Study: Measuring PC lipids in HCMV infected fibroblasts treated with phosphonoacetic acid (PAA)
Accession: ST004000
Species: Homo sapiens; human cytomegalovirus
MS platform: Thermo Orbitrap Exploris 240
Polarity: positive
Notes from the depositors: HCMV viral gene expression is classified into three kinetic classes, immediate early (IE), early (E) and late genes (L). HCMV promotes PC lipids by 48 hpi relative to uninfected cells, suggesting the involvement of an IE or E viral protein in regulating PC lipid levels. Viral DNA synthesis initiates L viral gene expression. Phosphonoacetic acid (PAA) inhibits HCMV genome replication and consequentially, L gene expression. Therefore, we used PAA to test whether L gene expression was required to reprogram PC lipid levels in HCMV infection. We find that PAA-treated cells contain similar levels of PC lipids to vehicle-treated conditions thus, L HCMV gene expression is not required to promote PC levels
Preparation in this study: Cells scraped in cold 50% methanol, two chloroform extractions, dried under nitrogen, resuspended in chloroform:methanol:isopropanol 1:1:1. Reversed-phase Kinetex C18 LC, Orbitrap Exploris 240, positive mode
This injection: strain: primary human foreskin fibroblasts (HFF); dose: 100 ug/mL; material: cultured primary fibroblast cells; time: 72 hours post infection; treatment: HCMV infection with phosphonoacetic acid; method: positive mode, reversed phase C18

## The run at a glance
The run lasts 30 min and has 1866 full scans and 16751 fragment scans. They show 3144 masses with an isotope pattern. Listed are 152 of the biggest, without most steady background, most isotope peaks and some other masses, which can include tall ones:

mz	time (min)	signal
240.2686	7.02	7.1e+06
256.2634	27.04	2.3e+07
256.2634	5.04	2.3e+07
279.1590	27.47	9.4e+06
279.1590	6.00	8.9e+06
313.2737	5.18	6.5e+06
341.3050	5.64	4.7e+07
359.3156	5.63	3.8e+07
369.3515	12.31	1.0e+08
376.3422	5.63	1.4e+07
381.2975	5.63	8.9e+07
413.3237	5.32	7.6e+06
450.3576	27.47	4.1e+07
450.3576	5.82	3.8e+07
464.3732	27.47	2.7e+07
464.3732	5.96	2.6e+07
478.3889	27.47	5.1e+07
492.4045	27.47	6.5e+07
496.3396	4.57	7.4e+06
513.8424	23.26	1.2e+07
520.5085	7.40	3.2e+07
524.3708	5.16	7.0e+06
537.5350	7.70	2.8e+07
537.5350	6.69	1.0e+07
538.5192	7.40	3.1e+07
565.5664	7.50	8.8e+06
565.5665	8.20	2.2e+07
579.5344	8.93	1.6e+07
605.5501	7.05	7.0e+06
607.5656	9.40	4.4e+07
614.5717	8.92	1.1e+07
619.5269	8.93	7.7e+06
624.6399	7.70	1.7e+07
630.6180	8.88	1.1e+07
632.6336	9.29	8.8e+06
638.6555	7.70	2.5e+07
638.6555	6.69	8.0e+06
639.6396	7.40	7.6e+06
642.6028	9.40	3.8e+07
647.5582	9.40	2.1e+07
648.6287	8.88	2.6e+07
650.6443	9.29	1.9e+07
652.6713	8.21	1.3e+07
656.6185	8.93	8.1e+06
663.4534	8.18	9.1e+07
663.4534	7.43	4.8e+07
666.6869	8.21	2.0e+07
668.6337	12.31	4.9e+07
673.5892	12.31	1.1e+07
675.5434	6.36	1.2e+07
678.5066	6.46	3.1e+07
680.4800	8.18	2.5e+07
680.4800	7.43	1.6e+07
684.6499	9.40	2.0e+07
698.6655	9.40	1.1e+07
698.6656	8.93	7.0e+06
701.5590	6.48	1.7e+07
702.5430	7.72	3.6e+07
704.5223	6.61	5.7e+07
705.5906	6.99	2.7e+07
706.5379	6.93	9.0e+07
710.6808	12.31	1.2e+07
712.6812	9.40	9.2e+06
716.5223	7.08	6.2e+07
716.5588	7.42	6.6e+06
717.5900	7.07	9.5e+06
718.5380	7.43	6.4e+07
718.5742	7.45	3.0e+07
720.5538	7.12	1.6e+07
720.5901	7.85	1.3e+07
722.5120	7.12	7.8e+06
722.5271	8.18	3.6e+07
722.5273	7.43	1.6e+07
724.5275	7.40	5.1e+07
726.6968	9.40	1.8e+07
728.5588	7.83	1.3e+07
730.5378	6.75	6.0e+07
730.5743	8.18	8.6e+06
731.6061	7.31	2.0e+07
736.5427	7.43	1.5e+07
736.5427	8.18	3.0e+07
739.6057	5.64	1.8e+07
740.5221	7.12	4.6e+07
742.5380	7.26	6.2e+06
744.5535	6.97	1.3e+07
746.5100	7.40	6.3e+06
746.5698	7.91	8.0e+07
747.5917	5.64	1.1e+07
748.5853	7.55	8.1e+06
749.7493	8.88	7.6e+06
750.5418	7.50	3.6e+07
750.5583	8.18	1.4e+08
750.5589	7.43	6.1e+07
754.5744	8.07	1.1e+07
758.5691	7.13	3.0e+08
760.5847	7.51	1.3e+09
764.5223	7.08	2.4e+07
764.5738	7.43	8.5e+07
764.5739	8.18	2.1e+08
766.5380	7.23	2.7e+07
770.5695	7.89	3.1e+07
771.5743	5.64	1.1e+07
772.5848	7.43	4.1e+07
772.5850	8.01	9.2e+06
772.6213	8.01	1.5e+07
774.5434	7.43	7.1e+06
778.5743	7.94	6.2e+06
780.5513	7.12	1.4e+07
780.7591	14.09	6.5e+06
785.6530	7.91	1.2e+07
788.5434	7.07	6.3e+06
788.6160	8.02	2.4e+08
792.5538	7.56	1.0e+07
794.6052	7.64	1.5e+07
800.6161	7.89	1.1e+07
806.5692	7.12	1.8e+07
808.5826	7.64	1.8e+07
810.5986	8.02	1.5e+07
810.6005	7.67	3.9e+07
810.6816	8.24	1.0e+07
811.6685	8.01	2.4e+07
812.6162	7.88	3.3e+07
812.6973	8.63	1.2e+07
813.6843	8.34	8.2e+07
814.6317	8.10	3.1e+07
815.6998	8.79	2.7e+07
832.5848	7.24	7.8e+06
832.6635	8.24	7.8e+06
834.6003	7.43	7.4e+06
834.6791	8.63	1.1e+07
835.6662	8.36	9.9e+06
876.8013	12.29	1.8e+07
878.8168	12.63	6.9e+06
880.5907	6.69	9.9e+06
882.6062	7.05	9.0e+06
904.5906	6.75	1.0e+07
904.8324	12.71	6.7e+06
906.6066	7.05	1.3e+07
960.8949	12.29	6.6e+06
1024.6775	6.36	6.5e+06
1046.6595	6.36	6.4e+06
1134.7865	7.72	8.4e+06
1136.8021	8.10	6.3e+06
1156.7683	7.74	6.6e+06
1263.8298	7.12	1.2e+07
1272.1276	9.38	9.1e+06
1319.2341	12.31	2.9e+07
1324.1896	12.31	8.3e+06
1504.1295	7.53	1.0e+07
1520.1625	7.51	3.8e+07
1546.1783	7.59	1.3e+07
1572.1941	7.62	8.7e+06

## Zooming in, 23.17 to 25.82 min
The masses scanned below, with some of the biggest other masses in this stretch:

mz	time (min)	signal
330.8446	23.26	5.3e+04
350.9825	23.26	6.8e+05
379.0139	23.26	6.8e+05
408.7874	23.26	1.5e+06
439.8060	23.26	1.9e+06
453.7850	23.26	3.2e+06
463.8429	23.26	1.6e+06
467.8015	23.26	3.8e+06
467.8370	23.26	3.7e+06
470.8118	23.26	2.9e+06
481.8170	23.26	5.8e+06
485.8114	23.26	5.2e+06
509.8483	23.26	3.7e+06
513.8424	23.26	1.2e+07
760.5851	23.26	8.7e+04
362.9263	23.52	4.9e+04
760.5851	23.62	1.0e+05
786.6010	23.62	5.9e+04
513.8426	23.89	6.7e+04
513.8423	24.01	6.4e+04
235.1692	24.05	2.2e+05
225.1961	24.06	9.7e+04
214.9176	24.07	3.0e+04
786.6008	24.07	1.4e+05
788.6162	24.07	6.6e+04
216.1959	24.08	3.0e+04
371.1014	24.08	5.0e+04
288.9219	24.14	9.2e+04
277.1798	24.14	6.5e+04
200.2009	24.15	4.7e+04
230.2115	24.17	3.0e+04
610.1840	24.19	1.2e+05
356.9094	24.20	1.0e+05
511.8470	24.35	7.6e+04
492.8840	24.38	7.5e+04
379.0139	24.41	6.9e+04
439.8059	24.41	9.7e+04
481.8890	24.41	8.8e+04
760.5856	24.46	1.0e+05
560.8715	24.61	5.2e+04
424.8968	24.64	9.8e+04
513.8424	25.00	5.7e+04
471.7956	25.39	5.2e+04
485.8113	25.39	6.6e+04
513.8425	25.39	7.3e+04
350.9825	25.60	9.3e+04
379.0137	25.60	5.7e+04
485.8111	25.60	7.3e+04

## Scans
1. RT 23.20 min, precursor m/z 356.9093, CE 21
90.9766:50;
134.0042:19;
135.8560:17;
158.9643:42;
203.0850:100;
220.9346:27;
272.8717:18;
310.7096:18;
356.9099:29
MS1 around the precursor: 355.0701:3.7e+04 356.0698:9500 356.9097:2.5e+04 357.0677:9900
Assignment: Likely inorganic or metal-containing ion.

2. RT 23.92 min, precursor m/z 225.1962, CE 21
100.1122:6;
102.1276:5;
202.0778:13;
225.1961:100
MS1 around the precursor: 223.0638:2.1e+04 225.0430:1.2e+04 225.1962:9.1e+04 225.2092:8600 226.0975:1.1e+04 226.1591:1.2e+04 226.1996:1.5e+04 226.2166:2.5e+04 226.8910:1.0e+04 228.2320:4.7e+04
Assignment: Best ion formula, uncertain: C13H25N2O+.

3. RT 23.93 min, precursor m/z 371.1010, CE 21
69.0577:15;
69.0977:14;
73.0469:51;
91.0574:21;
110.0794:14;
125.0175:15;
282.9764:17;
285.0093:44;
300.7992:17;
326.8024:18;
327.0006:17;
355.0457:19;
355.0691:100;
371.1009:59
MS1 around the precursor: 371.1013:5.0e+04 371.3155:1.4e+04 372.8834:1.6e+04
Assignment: Likely siloxane background ion. This scan alone may not settle the call.

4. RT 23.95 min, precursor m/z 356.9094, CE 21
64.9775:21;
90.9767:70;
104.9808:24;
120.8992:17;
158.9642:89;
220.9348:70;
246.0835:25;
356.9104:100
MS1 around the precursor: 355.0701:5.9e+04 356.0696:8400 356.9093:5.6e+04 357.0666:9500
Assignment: Likely inorganic or metal-containing ion.

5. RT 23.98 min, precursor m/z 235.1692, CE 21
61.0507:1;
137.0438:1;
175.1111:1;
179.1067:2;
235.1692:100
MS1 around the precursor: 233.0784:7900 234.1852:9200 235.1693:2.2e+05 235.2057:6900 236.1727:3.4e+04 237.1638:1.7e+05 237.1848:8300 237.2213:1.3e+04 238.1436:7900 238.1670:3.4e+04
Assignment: Composition C15H23O2+; not identified further.
Peak assignments: 235.1692 C15H23O2+ (precursor) | 179.1067 C11H15O2+ | 175.1111 C12H15O+

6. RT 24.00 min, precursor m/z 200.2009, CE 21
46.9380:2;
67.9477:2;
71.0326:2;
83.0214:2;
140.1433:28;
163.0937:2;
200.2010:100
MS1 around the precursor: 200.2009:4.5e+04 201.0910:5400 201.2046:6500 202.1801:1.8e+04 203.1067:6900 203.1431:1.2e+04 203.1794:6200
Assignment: C12H26NO+; most likely C12H25NO as [M+H]+. No structure assigned.
Peak assignments: 200.2010 C12H26NO+ (precursor) | 140.1433 C9H18N+

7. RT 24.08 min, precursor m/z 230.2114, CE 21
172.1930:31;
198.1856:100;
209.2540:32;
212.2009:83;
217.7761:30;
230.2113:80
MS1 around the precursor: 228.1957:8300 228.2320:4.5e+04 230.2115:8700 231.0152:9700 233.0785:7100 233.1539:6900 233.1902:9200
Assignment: C13H28NO2+; most likely C13H27NO2 as [M+H]+. No structure assigned.
Peak assignments: 230.2113 C13H28NO2+ (precursor) | 212.2009 C13H26NO+ | 198.1856 C12H24NO+

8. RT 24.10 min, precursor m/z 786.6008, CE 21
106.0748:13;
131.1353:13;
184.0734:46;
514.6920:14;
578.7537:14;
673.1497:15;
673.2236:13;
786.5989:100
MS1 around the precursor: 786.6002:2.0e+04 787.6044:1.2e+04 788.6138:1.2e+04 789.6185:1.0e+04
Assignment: Lipid: PC 36:2 (C44H84NO8P, [M+H]+).
Peak assignments: 786.5989 C44H85NO8P+ (precursor) | 184.0734 C5H15NO4P+

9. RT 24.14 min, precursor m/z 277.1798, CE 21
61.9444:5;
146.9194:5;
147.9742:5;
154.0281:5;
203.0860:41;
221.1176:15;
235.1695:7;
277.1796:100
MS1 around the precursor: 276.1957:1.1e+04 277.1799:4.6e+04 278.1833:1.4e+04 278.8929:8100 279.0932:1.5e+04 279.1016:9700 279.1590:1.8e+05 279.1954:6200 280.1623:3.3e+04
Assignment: Best ion formula, uncertain: C17H25O3+.

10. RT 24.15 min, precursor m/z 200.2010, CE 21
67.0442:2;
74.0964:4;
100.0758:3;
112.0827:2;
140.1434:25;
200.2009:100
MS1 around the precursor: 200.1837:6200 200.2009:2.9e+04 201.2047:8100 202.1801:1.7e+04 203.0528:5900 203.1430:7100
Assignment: Composition C12H26NO+; not identified further.
Peak assignments: 200.2009 C12H26NO+ (precursor) | 140.1434 C9H18N+ | 100.0758 C5H10NO+ | 74.0964 C4H12N+

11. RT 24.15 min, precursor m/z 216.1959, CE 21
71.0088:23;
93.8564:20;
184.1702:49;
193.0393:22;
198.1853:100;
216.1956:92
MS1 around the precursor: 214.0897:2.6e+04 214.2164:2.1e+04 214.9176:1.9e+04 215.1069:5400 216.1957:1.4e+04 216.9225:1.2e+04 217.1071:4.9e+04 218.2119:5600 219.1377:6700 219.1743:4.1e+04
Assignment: Composition C12H26NO2+; not identified further.
Peak assignments: 216.1956 C12H26NO2+ (precursor) | 198.1853 C12H24NO+ | 184.1702 C11H22NO+

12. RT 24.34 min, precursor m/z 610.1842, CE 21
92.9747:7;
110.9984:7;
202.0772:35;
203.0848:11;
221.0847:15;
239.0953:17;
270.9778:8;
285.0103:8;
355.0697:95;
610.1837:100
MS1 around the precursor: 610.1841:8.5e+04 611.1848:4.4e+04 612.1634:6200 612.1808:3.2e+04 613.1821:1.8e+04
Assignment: Likely siloxane background ion.

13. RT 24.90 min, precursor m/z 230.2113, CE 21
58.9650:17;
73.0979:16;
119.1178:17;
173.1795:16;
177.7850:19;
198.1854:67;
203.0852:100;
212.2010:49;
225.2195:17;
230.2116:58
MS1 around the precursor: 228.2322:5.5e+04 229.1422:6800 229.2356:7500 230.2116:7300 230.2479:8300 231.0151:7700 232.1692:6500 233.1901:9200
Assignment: Composition C13H28NO2+; not identified further. This scan alone may not settle the call. The spectrum may be mixed.

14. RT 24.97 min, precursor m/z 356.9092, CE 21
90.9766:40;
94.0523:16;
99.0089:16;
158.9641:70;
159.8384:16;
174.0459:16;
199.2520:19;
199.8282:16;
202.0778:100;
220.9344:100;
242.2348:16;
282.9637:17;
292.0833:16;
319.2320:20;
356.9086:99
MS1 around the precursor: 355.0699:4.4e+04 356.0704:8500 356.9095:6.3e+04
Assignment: Likely inorganic or metal-containing ion.

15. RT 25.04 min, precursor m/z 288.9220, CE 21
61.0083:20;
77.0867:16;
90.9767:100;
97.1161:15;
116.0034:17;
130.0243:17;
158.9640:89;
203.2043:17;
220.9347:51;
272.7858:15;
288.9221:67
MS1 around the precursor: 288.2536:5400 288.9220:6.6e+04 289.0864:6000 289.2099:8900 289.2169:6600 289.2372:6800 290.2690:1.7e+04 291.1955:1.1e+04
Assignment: Likely inorganic or metal-containing ion. This scan alone may not settle the call.

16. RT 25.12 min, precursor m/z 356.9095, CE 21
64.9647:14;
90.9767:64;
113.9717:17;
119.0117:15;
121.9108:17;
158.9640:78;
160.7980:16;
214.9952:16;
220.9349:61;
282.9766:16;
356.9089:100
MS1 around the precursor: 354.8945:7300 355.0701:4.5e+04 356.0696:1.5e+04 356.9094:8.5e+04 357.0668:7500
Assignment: Likely inorganic or metal-containing ion.

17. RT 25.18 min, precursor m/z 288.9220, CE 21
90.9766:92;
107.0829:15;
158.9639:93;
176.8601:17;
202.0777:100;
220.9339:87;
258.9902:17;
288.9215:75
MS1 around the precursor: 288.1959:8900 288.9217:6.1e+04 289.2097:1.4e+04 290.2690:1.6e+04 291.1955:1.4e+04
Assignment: Likely inorganic or metal-containing ion.

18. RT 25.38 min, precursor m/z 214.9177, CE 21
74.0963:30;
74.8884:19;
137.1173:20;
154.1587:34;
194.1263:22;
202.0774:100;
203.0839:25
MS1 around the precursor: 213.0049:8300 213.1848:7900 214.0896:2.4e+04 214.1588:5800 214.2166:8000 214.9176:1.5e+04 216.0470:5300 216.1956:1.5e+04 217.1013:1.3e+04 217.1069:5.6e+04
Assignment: No formula scored well. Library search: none.

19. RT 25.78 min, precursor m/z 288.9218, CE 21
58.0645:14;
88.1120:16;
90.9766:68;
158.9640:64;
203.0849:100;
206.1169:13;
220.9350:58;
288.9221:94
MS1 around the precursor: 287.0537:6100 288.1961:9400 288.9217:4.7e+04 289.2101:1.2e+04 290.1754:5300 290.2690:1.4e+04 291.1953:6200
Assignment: Likely inorganic or metal-containing ion.

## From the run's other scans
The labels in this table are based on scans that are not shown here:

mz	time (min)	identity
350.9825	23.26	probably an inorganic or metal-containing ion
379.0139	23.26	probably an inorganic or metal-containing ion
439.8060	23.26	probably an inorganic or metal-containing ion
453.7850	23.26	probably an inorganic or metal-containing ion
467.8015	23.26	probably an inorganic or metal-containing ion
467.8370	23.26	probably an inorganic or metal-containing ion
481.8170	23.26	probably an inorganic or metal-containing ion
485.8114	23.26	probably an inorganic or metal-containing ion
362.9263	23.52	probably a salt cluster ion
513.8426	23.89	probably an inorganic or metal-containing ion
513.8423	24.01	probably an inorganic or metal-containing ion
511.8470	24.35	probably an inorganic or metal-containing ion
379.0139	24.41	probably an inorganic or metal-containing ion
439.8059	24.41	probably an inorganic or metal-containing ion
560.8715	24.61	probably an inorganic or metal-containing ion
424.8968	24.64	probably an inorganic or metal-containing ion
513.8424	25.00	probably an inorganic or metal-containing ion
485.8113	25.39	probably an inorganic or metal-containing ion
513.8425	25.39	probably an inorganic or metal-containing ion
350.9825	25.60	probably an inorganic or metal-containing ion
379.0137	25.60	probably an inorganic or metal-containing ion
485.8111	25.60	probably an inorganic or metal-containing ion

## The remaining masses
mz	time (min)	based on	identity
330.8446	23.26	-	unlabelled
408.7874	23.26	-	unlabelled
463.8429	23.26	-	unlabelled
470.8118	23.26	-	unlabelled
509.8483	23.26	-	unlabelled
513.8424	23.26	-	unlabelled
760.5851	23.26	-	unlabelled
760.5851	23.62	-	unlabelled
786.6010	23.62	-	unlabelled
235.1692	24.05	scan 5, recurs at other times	C15H23O2+ (perhaps background, or a peak's tail)
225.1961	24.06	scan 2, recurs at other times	tentatively C13H25N2O+ (perhaps background, or a peak's tail)
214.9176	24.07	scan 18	unlabelled
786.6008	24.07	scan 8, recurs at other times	PC 36:2, C44H84NO8P [M+H]+ (perhaps background, or a peak's tail)
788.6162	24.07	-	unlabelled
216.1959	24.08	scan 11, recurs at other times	C12H26NO2+ (perhaps background, or a peak's tail)
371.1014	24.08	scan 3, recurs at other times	probably a siloxane background ion (perhaps background, or a peak's tail)
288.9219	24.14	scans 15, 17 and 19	probably an inorganic or metal-containing ion
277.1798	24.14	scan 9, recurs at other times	tentatively C17H25O3+ (perhaps background, or a peak's tail)
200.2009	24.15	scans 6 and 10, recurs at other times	probably C12H25NO [M+H]+ (perhaps background, or a peak's tail)
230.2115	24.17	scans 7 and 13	probably C13H27NO2 [M+H]+
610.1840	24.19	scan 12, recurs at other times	probably a siloxane background ion (perhaps background, or a peak's tail)
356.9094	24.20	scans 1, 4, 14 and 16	probably an inorganic or metal-containing ion
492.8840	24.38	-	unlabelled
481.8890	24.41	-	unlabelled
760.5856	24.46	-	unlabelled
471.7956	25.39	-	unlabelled